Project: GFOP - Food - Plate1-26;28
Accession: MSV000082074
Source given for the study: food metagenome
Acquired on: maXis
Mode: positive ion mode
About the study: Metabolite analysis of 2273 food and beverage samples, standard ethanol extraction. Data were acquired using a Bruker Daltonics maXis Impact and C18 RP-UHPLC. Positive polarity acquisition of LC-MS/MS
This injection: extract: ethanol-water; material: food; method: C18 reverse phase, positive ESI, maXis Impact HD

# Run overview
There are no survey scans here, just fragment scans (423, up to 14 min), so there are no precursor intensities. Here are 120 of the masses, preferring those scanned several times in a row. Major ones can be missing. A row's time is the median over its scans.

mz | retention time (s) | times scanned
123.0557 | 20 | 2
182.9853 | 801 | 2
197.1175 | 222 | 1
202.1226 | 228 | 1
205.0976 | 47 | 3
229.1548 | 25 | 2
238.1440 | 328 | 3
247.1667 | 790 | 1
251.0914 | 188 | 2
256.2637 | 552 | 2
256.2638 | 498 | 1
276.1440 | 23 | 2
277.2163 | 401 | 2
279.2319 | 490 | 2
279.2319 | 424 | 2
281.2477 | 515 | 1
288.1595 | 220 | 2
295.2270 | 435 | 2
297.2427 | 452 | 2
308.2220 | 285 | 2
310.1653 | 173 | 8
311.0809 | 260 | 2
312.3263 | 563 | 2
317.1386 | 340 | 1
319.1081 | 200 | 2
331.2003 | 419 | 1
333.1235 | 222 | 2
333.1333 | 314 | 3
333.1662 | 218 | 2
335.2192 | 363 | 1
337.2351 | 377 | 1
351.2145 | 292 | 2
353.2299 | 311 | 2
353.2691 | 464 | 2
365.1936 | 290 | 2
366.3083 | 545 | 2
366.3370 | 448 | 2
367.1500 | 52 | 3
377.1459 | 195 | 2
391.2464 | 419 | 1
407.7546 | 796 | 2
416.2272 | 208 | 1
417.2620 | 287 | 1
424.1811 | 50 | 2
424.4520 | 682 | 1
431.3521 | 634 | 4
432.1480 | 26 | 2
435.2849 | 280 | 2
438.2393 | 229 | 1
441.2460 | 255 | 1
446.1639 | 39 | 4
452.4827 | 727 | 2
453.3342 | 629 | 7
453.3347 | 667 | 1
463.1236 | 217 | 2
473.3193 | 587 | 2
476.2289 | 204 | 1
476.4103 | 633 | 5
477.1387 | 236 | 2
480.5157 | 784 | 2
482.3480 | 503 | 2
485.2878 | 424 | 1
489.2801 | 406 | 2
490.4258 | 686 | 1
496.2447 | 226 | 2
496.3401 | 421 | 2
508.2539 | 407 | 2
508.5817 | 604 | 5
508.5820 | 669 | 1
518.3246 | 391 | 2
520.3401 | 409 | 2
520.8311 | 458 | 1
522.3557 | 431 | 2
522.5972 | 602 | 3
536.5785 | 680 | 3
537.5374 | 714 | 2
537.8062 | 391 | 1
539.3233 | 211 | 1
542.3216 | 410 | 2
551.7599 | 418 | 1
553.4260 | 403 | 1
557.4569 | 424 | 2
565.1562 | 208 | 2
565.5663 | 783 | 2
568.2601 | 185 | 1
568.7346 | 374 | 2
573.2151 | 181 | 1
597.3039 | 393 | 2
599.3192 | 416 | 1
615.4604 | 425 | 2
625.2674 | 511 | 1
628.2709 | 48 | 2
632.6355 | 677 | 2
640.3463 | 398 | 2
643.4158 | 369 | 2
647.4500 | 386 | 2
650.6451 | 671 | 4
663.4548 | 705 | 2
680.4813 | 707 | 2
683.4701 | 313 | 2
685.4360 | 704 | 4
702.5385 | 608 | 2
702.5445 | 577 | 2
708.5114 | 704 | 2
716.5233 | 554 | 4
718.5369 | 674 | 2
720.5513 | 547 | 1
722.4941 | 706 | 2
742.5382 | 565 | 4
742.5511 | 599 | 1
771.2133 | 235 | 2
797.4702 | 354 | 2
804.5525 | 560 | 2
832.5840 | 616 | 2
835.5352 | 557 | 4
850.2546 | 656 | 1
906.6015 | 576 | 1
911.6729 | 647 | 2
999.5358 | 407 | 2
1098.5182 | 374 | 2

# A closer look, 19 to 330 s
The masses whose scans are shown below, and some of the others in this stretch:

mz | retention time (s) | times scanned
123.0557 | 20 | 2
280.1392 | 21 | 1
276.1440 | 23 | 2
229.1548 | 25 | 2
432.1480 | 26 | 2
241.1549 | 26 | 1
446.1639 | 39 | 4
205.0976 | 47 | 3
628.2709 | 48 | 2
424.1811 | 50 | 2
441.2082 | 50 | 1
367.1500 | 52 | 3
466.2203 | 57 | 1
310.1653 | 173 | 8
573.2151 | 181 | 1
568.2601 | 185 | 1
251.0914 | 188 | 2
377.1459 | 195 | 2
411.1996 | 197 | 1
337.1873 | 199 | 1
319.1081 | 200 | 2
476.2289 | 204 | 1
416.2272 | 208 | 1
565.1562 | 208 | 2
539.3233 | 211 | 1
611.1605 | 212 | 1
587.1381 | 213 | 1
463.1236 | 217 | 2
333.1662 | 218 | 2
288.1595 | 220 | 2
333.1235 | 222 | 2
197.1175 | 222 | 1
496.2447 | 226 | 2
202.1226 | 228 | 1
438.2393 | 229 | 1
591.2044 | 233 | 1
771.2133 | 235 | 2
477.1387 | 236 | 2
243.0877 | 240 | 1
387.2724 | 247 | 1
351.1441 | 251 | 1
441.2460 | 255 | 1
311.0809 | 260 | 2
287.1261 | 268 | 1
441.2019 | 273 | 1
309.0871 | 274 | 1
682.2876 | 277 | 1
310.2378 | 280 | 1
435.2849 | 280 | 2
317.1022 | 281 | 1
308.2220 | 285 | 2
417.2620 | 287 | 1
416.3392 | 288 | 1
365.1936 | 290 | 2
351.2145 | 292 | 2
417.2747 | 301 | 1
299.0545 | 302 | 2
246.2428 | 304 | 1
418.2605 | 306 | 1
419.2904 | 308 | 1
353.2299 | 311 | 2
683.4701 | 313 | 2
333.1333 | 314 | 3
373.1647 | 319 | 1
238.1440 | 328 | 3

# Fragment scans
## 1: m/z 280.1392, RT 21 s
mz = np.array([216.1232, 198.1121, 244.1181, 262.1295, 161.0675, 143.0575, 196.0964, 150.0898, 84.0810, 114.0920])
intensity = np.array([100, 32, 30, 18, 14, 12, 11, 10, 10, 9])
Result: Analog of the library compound (CC(C)(C)C(N)C(=O)OCC(=O)C(O)C(O)C(O)CO); mass difference -14.0157, -CH2. (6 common, 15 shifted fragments) Ion C11H22NO7+, neutral C11H21NO7. The formula is firmer than the structure.
Assigned peaks:
  m/z 262.1295 C11H20NO6+ (loss of H2O)
  m/z 244.1181 C11H18NO5+ (loss of 2 H2O)
  m/z 216.1232 C10H18NO4+ (loss of CH2O2 + H2O)
  m/z 198.1121 C10H16NO3+
  m/z 196.0964 C10H14NO3+
  m/z 114.0920 C6H12NO+
  m/z 84.0810 C5H10N+

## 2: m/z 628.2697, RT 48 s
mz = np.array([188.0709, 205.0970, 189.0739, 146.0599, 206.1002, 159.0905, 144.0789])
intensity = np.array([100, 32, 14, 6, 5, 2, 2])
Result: Tentative formulas, best first: C32H42N3O8S+ 0.09.

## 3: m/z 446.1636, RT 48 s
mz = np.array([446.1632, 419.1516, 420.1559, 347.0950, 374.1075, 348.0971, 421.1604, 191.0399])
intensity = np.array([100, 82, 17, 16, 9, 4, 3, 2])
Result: Likely formula C17H29NO11 ([M+Na]+, ion C17H29NNaO11+). Likely class: Organooxygen compounds.
Candidates for C17H29NO11 [M+Na]+, with the chance of each:
  Neolinustatin, CCC(C)(C#N)OC1OC(COC2OC(CO)C(O)C(O)C2O)C(O)C(O)C1O 0.36
  CCC(C)(C#N)OC1OC(C(O)C2OC(CO)C(O)C(O)C2O)C(O)C(O)C1O 0.07
  none of these 0.57
Assigned peaks:
  m/z 446.1632 C17H29NNaO11+ (precursor)
  m/z 419.1516 C16H28NaO11+ (loss of HCN)
  m/z 347.0950 C12H20NaO10+ (loss of C5H9NO)

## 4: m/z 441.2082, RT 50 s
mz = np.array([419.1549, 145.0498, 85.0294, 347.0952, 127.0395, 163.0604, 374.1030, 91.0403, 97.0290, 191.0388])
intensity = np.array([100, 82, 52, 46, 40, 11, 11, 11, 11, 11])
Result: Tentative composition C17H33N2O11+.
Candidates for C17H29NO11 [M+NH4]+, with the chance of each:
  Neolinustatin, CCC(C)(C#N)OC1OC(COC2OC(CO)C(O)C(O)C2O)C(O)C(O)C1O 0.17
  none of these 0.83
Assigned peaks:
  m/z 163.0604 C6H11O5+
  m/z 145.0498 C6H9O4+
  m/z 127.0395 C6H7O3+
  m/z 97.0290 C5H5O2+
  m/z 85.0294 C4H5O2+

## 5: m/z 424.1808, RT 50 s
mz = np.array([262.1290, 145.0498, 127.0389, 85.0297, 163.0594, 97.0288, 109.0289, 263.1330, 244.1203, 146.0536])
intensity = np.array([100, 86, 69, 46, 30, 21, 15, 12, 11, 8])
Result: Likely formula C17H29NO11 ([M+H]+, ion C17H30NO11+). Likely class: Organooxygen compounds.
Candidates for C17H29NO11 [M+H]+, with the chance of each:
  Neolinustatin, CCC(C)(C#N)OC1OC(COC2OC(CO)C(O)C(O)C2O)C(O)C(O)C1O 0.11
  none of these 0.89
Assigned peaks:
  m/z 262.1290 C11H20NO6+
  m/z 163.0594 C6H11O5+
  m/z 145.0498 C6H9O4+
  m/z 127.0389 C6H7O3+
  m/z 109.0289 C6H5O2+
  m/z 97.0288 C5H5O2+

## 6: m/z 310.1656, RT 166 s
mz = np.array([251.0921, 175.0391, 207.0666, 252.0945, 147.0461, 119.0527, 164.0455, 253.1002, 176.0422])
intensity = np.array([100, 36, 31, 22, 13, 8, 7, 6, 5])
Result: Tentative composition C16H24NO5+. The call may need more than this one scan.

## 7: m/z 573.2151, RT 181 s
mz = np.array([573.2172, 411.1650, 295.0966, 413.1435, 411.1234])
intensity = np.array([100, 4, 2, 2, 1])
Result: Likely formula C24H38O14 ([M+Na]+, ion C24H38NaO14+). Another ion of the same compound would help confirm this.
Assigned peaks:
  m/z 573.2172 C24H38NaO14+ (precursor)
  m/z 411.1650 C20H27O9+
  m/z 295.0966 C18H15O4+

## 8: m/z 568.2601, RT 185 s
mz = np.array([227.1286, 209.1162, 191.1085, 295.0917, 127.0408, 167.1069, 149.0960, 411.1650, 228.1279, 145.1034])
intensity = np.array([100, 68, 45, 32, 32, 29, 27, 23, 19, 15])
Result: Appears at about the same time as scan 7, and together they fit one molecule, C24H38O14, as [M+Na]+ there and [M+NH4]+ here. Going by this scan only: Small ions: 149.0960 C10H13O+.

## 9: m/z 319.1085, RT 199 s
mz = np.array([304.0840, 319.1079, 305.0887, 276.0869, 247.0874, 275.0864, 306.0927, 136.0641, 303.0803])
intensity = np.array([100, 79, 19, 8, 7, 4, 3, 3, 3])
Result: Tentative formulas, best first: C19H15N2O3+ 0.35.

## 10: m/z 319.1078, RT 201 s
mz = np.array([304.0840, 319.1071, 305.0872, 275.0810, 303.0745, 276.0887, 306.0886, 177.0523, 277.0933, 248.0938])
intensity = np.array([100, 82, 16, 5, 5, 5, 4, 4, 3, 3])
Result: Tentative composition C19H15N2O3+.
Assigned peaks:
  m/z 319.1071 C19H15N2O3+ (precursor)
  m/z 304.0840 C18H12N2O3+•
  m/z 275.0810 C17H11N2O2+ (loss of C2H4O)

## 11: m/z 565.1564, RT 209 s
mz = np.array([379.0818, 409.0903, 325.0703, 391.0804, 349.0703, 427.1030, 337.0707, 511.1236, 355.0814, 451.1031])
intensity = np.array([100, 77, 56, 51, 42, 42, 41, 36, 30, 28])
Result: The ion is C26H29O14+.

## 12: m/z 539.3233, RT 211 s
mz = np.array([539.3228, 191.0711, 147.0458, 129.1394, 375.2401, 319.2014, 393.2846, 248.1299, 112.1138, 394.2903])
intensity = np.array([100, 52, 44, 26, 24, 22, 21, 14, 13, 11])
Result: Likely formula C30H42N4O5 ([M+H]+, ion C30H43N4O5+).
Candidates for C30H42N4O5 [M+H]+, with the chance of each:
  COc1ccc(C=CC(=O)N2CCCCNCCCNC(c3ccc(O)cc3)CC(=O)NCCC2)cc1OC (in silico) 0.13
  none of these 0.87
Assigned peaks:
  m/z 539.3228 C30H43N4O5+ (precursor)
  m/z 375.2401 C20H31N4O3+
  m/z 319.2014 C18H27N2O3+
  m/z 191.0711 C11H11O3+
  m/z 129.1394 C7H17N2+

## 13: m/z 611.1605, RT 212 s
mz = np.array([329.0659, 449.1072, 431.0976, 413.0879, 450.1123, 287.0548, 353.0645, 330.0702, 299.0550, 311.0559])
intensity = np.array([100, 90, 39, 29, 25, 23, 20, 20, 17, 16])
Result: The ion is C27H31O16+. Likely class: Flavonoids.
Assigned peaks:
  m/z 449.1072 C21H21O11+
  m/z 431.0976 C21H19O10+
  m/z 413.0879 C21H17O9+
  m/z 353.0645 C19H13O7+
  m/z 329.0659 C17H13O7+
  m/z 311.0559 C17H11O6+
  m/z 299.0550 C16H11O6+
  m/z 287.0548 C15H11O6+

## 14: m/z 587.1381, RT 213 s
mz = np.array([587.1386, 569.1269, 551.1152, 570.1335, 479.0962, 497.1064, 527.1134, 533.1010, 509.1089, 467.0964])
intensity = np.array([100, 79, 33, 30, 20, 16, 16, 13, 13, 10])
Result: [M+Na]+ of C26H28O14. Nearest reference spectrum Schaftoside, O=c1cc(-c2ccc(O)cc2)oc2c(C3OCC(O)C(O)C3O)c(O)c(C3OC(CO)C(O)C(O)C3O)c(O)c12; the fit is partial, so an isomer is as likely. Ambiguous: Isoschaftoside (O=c1cc(-c2ccc(O)cc2)oc2c(C3OC(CO)C(O)C(O)C3O)c(O)c(C3OCC(O)C(O)C3O)c(O)c12) fits too. (Phenylpropanoids and polyketides > Flavonoids).
Assigned peaks:
  m/z 587.1386 C26H28NaO14+ (precursor)
  m/z 570.1335 C26H27NaO13+•
  m/z 569.1269 C26H26NaO13+ (loss of H2O)
  m/z 509.1089 C26H21O11+

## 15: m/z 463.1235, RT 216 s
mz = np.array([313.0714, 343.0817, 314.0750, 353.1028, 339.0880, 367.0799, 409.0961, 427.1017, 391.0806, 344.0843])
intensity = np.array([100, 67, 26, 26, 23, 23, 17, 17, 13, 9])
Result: The ion is C22H23O11+. Likely class: Flavonoids.
Assigned peaks:
  m/z 427.1017 C22H19O9+ (loss of 2 H2O)
  m/z 391.0806 C22H15O7+
  m/z 353.1028 C20H17O6+
  m/z 343.0817 C18H15O7+
  m/z 339.0880 C19H15O6+
  m/z 313.0714 C17H13O6+

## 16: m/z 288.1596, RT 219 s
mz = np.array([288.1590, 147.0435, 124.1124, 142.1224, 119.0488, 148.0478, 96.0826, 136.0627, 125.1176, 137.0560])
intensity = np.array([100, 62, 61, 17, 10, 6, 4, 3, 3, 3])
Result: [M+H]+, C17H21NO3, O=C(C=Cc1ccc(O)cc1)OCC1CCN2CCCC12, Thesinine [level 2]. Belongs to Phenylpropanoids and polyketides > Cinnamic acids and derivatives.
Assigned peaks:
  m/z 288.1590 C17H22NO3+ (precursor)
  m/z 147.0435 C9H7O2+ coumaroyl acylium
  m/z 142.1224 C8H16NO+ (piece *OCC1CCN2CCCC12)
  m/z 124.1124 C8H14N+ (piece *CC1CCN2CCCC12)
  m/z 119.0488 C8H7O+ (piece *C=Cc1ccc(O)cc1)

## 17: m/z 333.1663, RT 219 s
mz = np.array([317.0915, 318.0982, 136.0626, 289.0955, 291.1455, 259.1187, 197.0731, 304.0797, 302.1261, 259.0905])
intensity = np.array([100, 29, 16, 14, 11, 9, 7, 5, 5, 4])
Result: Tentative composition C15H21N6O3+. A better scan would help confirm this. Some main peaks are unassigned, so the spectrum may be mixed.

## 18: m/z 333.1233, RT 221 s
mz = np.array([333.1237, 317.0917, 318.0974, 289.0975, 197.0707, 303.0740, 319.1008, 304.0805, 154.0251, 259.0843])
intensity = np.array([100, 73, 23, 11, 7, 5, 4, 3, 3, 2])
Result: Likely formula C20H16N2O3 ([M+H]+, ion C20H17N2O3+).
Assigned peaks:
  m/z 333.1237 C20H17N2O3+ (precursor)
  m/z 317.0917 C19H13N2O3+ (loss of CH4)
  m/z 289.0975 C18H13N2O2+ (loss of C2H4O)
  m/z 197.0707 C12H9N2O+

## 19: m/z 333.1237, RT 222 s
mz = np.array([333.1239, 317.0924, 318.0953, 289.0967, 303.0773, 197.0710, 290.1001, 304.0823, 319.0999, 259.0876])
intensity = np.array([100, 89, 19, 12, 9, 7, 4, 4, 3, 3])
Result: Likely formula C20H16N2O3 ([M+H]+, ion C20H17N2O3+).
Assigned peaks:
  m/z 333.1239 C20H17N2O3+ (precursor)
  m/z 317.0924 C19H13N2O3+ (loss of CH4)
  m/z 303.0773 C18H11N2O3+ (loss of C2H6)
  m/z 289.0967 C18H13N2O2+ (loss of C2H4O)
  m/z 197.0710 C12H9N2O+

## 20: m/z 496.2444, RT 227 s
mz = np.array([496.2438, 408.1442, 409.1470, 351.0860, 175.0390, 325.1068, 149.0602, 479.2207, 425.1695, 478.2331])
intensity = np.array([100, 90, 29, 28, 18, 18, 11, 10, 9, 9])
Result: Likely formula C27H33N3O6 ([M+H]+, ion C27H34N3O6+).
Candidates for C27H33N3O6 [M+H]+, with the chance of each:
  COc1ccc2cc1Oc1cc(cc(OC)c1O)C=CC(=O)NCCCCNCCCNC(=O)C=C2 0.07
  COc1cc2ccc1Oc1cc(cc(OC)c1O)C=CC(=O)NCCCCNCCCNC(=O)C=C2 (in silico) 0.05
  COc1c2ccc(c1OC)Oc1cc(ccc1O)C=CC(=O)NCCCNCCCCNC(=O)C=C2 0.04
  none of these 0.84
Assigned peaks:
  m/z 496.2438 C27H34N3O6+ (precursor)
  m/z 478.2331 C27H32N3O5+ (loss of H2O)
  m/z 425.1695 C23H25N2O6+ (loss of C4H9N)
  m/z 408.1442 C23H22NO6+ (loss of C4H12N2)
  m/z 351.0860 C20H15O6+
  m/z 325.1068 C19H17O5+
  m/z 175.0390 C10H7O3+
  m/z 149.0602 C9H9O2+

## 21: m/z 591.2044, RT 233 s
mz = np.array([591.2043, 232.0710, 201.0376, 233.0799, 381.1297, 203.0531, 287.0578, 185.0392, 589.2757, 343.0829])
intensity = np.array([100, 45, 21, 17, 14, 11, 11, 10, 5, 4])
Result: Likely formula C27H36O13 ([M+Na]+, ion C27H36NaO13+).
Candidates for C27H36O13 [M+Na]+, with the chance of each:
  Guaiacylglycerol beta-sinapyl ether 7-O-glucoside, COc1cc(C(OC2OC(CO)C(O)C(O)C2O)C(CO)Oc2c(OC)cc(C=CCO)cc2OC)ccc1O 0.46
  COc1cc(C=CCO)ccc1OC(CO)C(OC1OC(CO)C(O)C(O)C1O)c1cc(OC)c(O)c(OC)c1 0.13
  Citrusin B, COc1cc(C(O)C(CO)Oc2c(OC)cc(C=CCO)cc2OC)ccc1OC1OC(CO)C(O)C(O)C1O 0.06
  none of these 0.35
Assigned peaks:
  m/z 591.2043 C27H36NaO13+ (precursor)
  m/z 381.1297 C20H22NaO6+
  m/z 343.0829 C18H15O7+
  m/z 232.0710 C11H13NaO4+•
  m/z 203.0531 C6H12NaO6+
  m/z 201.0376 C6H10NaO6+

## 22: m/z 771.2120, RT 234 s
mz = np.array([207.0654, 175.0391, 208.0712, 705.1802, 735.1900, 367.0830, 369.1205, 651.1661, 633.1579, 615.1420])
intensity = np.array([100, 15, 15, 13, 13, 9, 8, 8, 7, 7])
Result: The ion is C37H39O18+. A better scan would help confirm this.
Assigned peaks:
  m/z 735.1900 C37H35O16+ (loss of 2 H2O)
  m/z 705.1802 C36H33O15+
  m/z 367.0830 C20H15O7+
  m/z 207.0654 C11H11O4+
  m/z 175.0391 C10H7O3+

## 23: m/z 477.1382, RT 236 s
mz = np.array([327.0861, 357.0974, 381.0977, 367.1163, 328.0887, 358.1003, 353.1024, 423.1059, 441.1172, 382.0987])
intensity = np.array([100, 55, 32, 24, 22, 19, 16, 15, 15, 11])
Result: Likely COc1cc(-c2cc(=O)c3c(O)c(C4OC(CO)C(O)C(O)C4O)c(OC)cc3o2)ccc1O or a close isomer (C23H24O11, [M+H]+).
Assigned peaks:
  m/z 441.1172 C23H21O9+ (loss of 2 H2O)
  m/z 381.0977 C21H17O7+
  m/z 357.0974 C19H17O7+
  m/z 353.1024 C20H17O6+
  m/z 327.0861 C18H15O6+

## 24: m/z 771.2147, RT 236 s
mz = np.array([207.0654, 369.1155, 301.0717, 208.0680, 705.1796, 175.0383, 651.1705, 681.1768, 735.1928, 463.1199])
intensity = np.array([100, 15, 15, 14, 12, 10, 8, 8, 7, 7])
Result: The ion is C37H39O18+.
Assigned peaks:
  m/z 735.1928 C37H35O16+ (loss of 2 H2O)
  m/z 705.1796 C36H33O15+
  m/z 651.1705 C33H31O14+
  m/z 301.0717 C16H13O6+
  m/z 207.0654 C11H11O4+
  m/z 175.0383 C10H7O3+

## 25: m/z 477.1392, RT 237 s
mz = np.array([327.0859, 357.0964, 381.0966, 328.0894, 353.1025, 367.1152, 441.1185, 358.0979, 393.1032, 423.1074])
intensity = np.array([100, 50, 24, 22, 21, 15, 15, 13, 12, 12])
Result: Likely COc1cc(-c2cc(=O)c3c(O)c(C4OC(CO)C(O)C(O)C4O)c(OC)cc3o2)ccc1O or a close isomer (C23H24O11, [M+H]+).
Assigned peaks:
  m/z 441.1185 C23H21O9+ (loss of 2 H2O)
  m/z 423.1074 C23H19O8+ (loss of 3 H2O)
  m/z 381.0966 C21H17O7+
  m/z 357.0964 C19H17O7+
  m/z 353.1025 C20H17O6+
  m/z 327.0859 C18H15O6+

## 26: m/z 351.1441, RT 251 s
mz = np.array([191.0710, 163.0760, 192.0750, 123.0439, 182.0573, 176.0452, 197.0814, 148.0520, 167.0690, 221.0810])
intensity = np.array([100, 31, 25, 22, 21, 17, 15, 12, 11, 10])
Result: Likely formula C18H22O7 ([M+H]+, ion C18H23O7+).
Assigned peaks:
  m/z 221.0810 C12H13O4+
  m/z 197.0814 C10H13O4+
  m/z 191.0710 C11H11O3+
  m/z 182.0573 C9H10O4+•
  m/z 163.0760 C10H11O2+
  m/z 148.0520 C9H8O2+•
  m/z 123.0439 C7H7O2+

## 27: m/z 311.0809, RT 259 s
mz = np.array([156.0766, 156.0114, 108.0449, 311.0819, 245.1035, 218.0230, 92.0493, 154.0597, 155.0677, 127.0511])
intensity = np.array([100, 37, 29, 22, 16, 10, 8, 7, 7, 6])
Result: Likely Sulfadimethoxine, COc1cc(NS(=O)(=O)c2ccc(N)cc2)nc(OC)n1 (C12H14N4O4S, [M+H]+). Likely class: Benzene and substituted derivatives.
Candidates for C12H14N4O4S [M+H]+, with the chance of each:
  Sulfadimethoxine, COc1cc(NS(=O)(=O)c2ccc(N)cc2)nc(OC)n1 0.78
  sulphamoprine, COc1cc(OC)nc(NS(=O)(=O)c2ccc(N)cc2)n1 0.09
  Sulfadoxine, COc1ncnc(NS(=O)(=O)c2ccc(N)cc2)c1OC 0.05
  none of these 0.08
Assigned peaks:
  m/z 311.0819 C12H15N4O4S+ (precursor)
  m/z 245.1035 C12H13N4O2+ (loss of H2O2S)
  m/z 218.0230 C6H8N3O4S+ (piece *S(=O)(=O)Nc1cc(OC)nc(OC)n1)
  m/z 156.0766 C6H10N3O2+ (piece *Nc1cc(OC)nc(OC)n1)
  m/z 156.0114 C6H6NO2S+ (piece *S(=O)(=O)c1ccc(N)cc1)
  m/z 127.0511 C5H7N2O2+
  m/z 108.0449 C6H6NO+
  m/z 92.0493 C6H6N+ (piece *c1ccc(N)cc1)

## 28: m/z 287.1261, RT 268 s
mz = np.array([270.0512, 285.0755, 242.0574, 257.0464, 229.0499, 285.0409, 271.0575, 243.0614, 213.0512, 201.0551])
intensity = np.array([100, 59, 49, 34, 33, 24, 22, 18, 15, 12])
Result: Tentative composition C15H20NaO4+. A better scan would help confirm this. Some main peaks are unassigned, so the spectrum may be mixed.

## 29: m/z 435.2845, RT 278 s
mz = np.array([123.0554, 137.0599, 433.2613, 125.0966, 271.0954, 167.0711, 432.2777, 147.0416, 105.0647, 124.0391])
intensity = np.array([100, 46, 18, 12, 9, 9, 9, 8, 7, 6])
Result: Small ions: 167.0711 C9H11O3+, 125.0966 C8H13O+, 124.0391 C6H6NO2+, 123.0554 C6H7N2O+.

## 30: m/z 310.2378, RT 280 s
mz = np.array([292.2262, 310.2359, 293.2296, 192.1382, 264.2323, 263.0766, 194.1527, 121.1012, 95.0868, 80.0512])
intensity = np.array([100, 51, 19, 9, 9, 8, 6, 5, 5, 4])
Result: Tentative formulas, best first: C18H32NO3+ 0.96. Top candidate: [M+H]+ of C18H31NO3. Assuming C18H32NO3+: fragment formulas: 292.2262 C18H30NO2+, 264.2323 C17H30NO+, 192.1382 C12H18NO+, 121.1012 C9H13+.

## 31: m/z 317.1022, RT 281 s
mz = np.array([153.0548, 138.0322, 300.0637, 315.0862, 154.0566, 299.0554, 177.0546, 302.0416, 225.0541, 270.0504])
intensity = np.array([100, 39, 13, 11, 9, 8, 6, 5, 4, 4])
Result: Likely formula C17H16O6 ([M+H]+, ion C17H17O6+). Likely class: Isoflavonoids.
Candidates for C17H16O6 [M+H]+, with the chance of each:
  Melilotocarpan D, COc1ccc2c(c1O)OC1c3ccc(OC)c(O)c3OCC21 0.06
  COc1cc2c(cc1O)OCC1c3ccc(OC)c(O)c3OC21 0.05
  none of these 0.89
Assigned peaks:
  m/z 225.0541 C14H9O3+ (loss of C3H8O3)
  m/z 177.0546 C10H9O3+
  m/z 153.0548 C8H9O3+
  m/z 138.0322 C7H6O3+•

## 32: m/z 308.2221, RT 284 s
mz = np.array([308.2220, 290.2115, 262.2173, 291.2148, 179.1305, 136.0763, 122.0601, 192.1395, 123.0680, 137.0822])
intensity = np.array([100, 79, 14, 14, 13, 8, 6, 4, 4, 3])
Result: Likely formula C18H29NO3 ([M+H]+, ion C18H30NO3+). Likely class: Pyridines and derivatives.
Assigned peaks:
  m/z 308.2220 C18H30NO3+ (precursor)
  m/z 290.2115 C18H28NO2+ (loss of H2O)
  m/z 262.2173 C17H28NO+ (loss of CH2O2)
  m/z 179.1305 C11H17NO+•
  m/z 136.0763 C8H10NO+
  m/z 122.0601 C7H8NO+

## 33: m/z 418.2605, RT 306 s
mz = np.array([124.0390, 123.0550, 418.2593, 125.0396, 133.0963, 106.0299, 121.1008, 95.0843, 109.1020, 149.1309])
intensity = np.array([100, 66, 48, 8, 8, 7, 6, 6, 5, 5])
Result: Small ions: 121.1008 C9H13+, 109.1020 C8H13+.

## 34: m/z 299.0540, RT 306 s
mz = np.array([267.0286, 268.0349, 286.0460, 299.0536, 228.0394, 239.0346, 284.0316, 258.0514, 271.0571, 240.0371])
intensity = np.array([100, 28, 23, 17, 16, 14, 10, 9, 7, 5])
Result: Losses from the precursor: CH4O to 267.0286. Tentative formulas, best first: C11H12ClN4O4+ 0.24.

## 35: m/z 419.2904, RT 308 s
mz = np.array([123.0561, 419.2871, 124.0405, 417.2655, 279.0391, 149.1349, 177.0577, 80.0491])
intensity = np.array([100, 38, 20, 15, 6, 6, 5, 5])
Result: Tentative composition C24H39N2O4+.
Candidates for C24H38N2O4 [M+H]+, with the chance of each:
  Valbenazine, COc1cc2c(cc1OC)C1CC(OC(=O)C(N)C(C)C)C(CC(C)C)CN1CC2 0.11
  none of these 0.89
Assigned peaks:
  m/z 419.2871 C24H39N2O4+ (precursor)
  m/z 123.0561 C6H7N2O+
  m/z 80.0491 C5H6N+

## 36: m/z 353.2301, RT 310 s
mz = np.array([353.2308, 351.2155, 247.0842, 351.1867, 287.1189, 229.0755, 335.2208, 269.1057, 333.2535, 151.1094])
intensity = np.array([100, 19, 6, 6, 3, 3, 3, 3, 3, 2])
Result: Tentative composition C18H34NaO5+.

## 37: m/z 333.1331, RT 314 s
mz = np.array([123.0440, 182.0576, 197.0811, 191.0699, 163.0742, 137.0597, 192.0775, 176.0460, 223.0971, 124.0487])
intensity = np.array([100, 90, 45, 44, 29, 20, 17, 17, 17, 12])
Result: [M+H]+ of C18H20O6; a weak lead is COc1cc(C2COc3cc(O)ccc3C2)c(O)c(OC)c1OC or something close to it. Likely class: Isoflavonoids.
Candidates for C18H20O6 [M+H]+, with the chance of each:
  COc1cc(C2COc3cc(O)ccc3C2)c(O)c(OC)c1OC 0.10
  5'-Hydroxy-3'-methoxysativan, COc1c(O)cc(C2COc3cc(O)ccc3C2)c(OC)c1OC 0.08
  Lonchocarpan, COc1cc(O)c(OC)c(OC)c1C1COc2cc(O)ccc2C1 0.08
  COc1cc(O)c(C2COc3cc(O)ccc3C2)c(OC)c1OC (in silico) 0.03
  none of these 0.71
Assigned peaks:
  m/z 223.0971 C12H15O4+
  m/z 197.0811 C10H13O4+
  m/z 192.0775 C11H12O3+•
  m/z 191.0699 C11H11O3+
  m/z 182.0576 C9H10O4+•
  m/z 176.0460 C10H8O3+•
  m/z 137.0597 C8H9O2+
  m/z 123.0440 C7H7O2+

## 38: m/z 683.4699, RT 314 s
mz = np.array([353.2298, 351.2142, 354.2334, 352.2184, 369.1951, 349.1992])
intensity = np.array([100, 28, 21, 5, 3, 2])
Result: Tentative composition C36H68NaO10+.
Assigned peaks:
  m/z 353.2298 C18H34NaO5+
  m/z 351.2142 C18H32NaO5+

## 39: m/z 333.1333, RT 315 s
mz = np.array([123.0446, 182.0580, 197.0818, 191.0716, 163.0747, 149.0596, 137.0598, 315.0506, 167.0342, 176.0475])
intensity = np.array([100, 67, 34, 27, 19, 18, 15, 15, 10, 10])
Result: [M+H]+ of C18H20O6; a weak lead is COc1cc(C2COc3cc(O)ccc3C2)c(O)c(OC)c1OC or something close to it. Likely class: Isoflavonoids.
Candidates for C18H20O6 [M+H]+, with the chance of each:
  COc1cc(C2COc3cc(O)ccc3C2)c(O)c(OC)c1OC 0.10
  5'-Hydroxy-3'-methoxysativan, COc1c(O)cc(C2COc3cc(O)ccc3C2)c(OC)c1OC 0.08
  Lonchocarpan, COc1cc(O)c(OC)c(OC)c1C1COc2cc(O)ccc2C1 0.08
  COc1cc(O)c(C2COc3cc(O)ccc3C2)c(OC)c1OC (in silico) 0.03
  none of these 0.71
Assigned peaks:
  m/z 197.0818 C10H13O4+
  m/z 182.0580 C9H10O4+•
  m/z 167.0342 C8H7O4+
  m/z 163.0747 C10H11O2+
  m/z 149.0596 C9H9O2+
  m/z 137.0598 C8H9O2+
  m/z 123.0446 C7H7O2+

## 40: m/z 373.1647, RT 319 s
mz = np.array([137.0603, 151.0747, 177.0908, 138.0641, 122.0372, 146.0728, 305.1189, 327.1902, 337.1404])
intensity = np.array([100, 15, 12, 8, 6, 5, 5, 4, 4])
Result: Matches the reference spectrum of arctigenin. Formula C21H24O6, ion [M+H]+, structure C1(=O)OCC(Cc2ccc(OC)c(OC)c2)C1Cc1ccc(O)c(OC)c1. Belongs to Furanoid lignans.
Assigned peaks:
  m/z 177.0908 C11H13O2+
  m/z 151.0747 C9H11O2+ (piece *Cc1ccc(OC)c(OC)c1)
  m/z 137.0603 C8H9O2+

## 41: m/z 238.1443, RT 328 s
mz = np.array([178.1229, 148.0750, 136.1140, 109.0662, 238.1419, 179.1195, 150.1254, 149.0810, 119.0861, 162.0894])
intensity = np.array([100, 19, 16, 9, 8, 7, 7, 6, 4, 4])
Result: Likely formula C13H19NO3 ([M+H]+, ion C13H20NO3+). A better scan would help confirm this.
Assigned peaks:
  m/z 238.1419 C13H20NO3+ (precursor)
  m/z 178.1229 C11H16NO+ (loss of C2H4O2)
  m/z 148.0750 C9H10NO+ (loss of C4H10O2)
  m/z 119.0861 C9H11+

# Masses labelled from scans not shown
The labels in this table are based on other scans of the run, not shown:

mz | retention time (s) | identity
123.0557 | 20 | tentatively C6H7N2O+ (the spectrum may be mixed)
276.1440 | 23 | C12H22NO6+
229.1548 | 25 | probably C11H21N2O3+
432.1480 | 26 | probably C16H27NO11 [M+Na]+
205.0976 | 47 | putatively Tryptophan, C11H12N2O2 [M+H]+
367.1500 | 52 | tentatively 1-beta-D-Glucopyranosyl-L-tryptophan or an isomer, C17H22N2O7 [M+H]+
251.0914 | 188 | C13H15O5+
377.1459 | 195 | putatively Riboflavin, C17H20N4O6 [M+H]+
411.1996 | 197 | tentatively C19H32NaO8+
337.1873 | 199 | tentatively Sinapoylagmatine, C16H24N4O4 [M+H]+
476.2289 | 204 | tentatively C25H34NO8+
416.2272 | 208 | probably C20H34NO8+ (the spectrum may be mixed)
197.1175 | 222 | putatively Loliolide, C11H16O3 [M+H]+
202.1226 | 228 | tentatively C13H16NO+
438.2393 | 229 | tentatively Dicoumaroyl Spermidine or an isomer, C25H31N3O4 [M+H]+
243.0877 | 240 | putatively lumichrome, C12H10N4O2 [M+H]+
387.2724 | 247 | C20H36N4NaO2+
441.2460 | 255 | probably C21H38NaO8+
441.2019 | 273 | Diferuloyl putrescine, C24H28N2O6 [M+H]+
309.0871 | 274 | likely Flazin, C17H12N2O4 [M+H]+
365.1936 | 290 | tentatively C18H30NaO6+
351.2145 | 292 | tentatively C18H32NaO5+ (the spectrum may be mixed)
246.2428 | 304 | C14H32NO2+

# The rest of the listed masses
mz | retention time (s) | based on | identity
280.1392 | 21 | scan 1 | C11H22NO7+
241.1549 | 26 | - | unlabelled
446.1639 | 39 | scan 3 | probably C17H29NO11 [M+Na]+
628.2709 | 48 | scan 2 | unlabelled
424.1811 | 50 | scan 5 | probably C17H29NO11 [M+H]+
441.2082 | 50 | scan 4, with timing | probably [M+NH4]+ of the molecule that gives 424.1811 (C17H29NO11)
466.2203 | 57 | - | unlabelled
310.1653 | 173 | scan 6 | tentatively C16H24NO5+
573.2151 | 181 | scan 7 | probably C24H38O14 [M+Na]+
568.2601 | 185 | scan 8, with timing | probably [M+NH4]+ of the molecule that gives 573.2151 (C24H38O14)
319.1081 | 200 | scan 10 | tentatively C19H15N2O3+
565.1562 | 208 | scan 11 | probably C26H29O14+
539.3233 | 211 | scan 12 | probably C30H42N4O5 [M+H]+
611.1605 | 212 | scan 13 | C27H31O16+
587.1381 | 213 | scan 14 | tentatively Schaftoside or an isomer, C26H28O14 [M+Na]+
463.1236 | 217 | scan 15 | C22H23O11+
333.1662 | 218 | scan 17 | tentatively C15H21N6O3+ (the spectrum may be mixed)
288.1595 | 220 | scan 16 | putatively Thesinine, C17H21NO3 [M+H]+
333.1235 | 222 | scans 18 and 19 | probably C20H16N2O3 [M+H]+
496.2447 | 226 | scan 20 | probably C27H33N3O6 [M+H]+
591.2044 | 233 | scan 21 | probably C27H36O13 [M+Na]+
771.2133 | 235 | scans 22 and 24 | probably C37H39O18+
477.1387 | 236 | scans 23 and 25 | likely COc1cc(-c2cc(=O)c3c(O)c(C4OC(CO)C(O)C(O)C4O)c(OC)cc3o2)ccc1O or an isomer, C23H24O11 [M+H]+
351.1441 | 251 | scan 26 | probably C18H22O7 [M+H]+
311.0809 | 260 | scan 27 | likely Sulfadimethoxine, C12H14N4O4S [M+H]+, often an added standard
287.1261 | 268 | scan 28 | tentatively C15H20NaO4+ (the spectrum may be mixed)
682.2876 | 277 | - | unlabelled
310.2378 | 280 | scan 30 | unlabelled
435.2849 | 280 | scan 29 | unlabelled
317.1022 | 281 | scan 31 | probably C17H16O6 [M+H]+
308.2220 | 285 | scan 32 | probably C18H29NO3 [M+H]+
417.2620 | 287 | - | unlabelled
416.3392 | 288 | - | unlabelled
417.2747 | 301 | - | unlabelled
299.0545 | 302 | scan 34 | unlabelled
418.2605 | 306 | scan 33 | unlabelled
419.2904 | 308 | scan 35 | tentatively C24H39N2O4+
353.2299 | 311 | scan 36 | tentatively C18H34NaO5+
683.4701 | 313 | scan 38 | tentatively C36H68NaO10+
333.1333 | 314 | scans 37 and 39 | tentatively COc1cc(C2COc3cc(O)ccc3C2)c(O)c(OC)c1OC or an isomer, C18H20O6 [M+H]+
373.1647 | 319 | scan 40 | putatively arctigenin, C21H24O6 [M+H]+
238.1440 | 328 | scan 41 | probably C13H19NO3 [M+H]+

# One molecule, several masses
- At 50 s, 2 masses probably come from one molecule, C17H29NO11: 424.1811 [M+H]+ and 441.2082 [M+NH4]+.
- At 181 s, 2 masses probably come from one molecule, C24H38O14: 573.2151 [M+Na]+ and 568.2601 [M+NH4]+.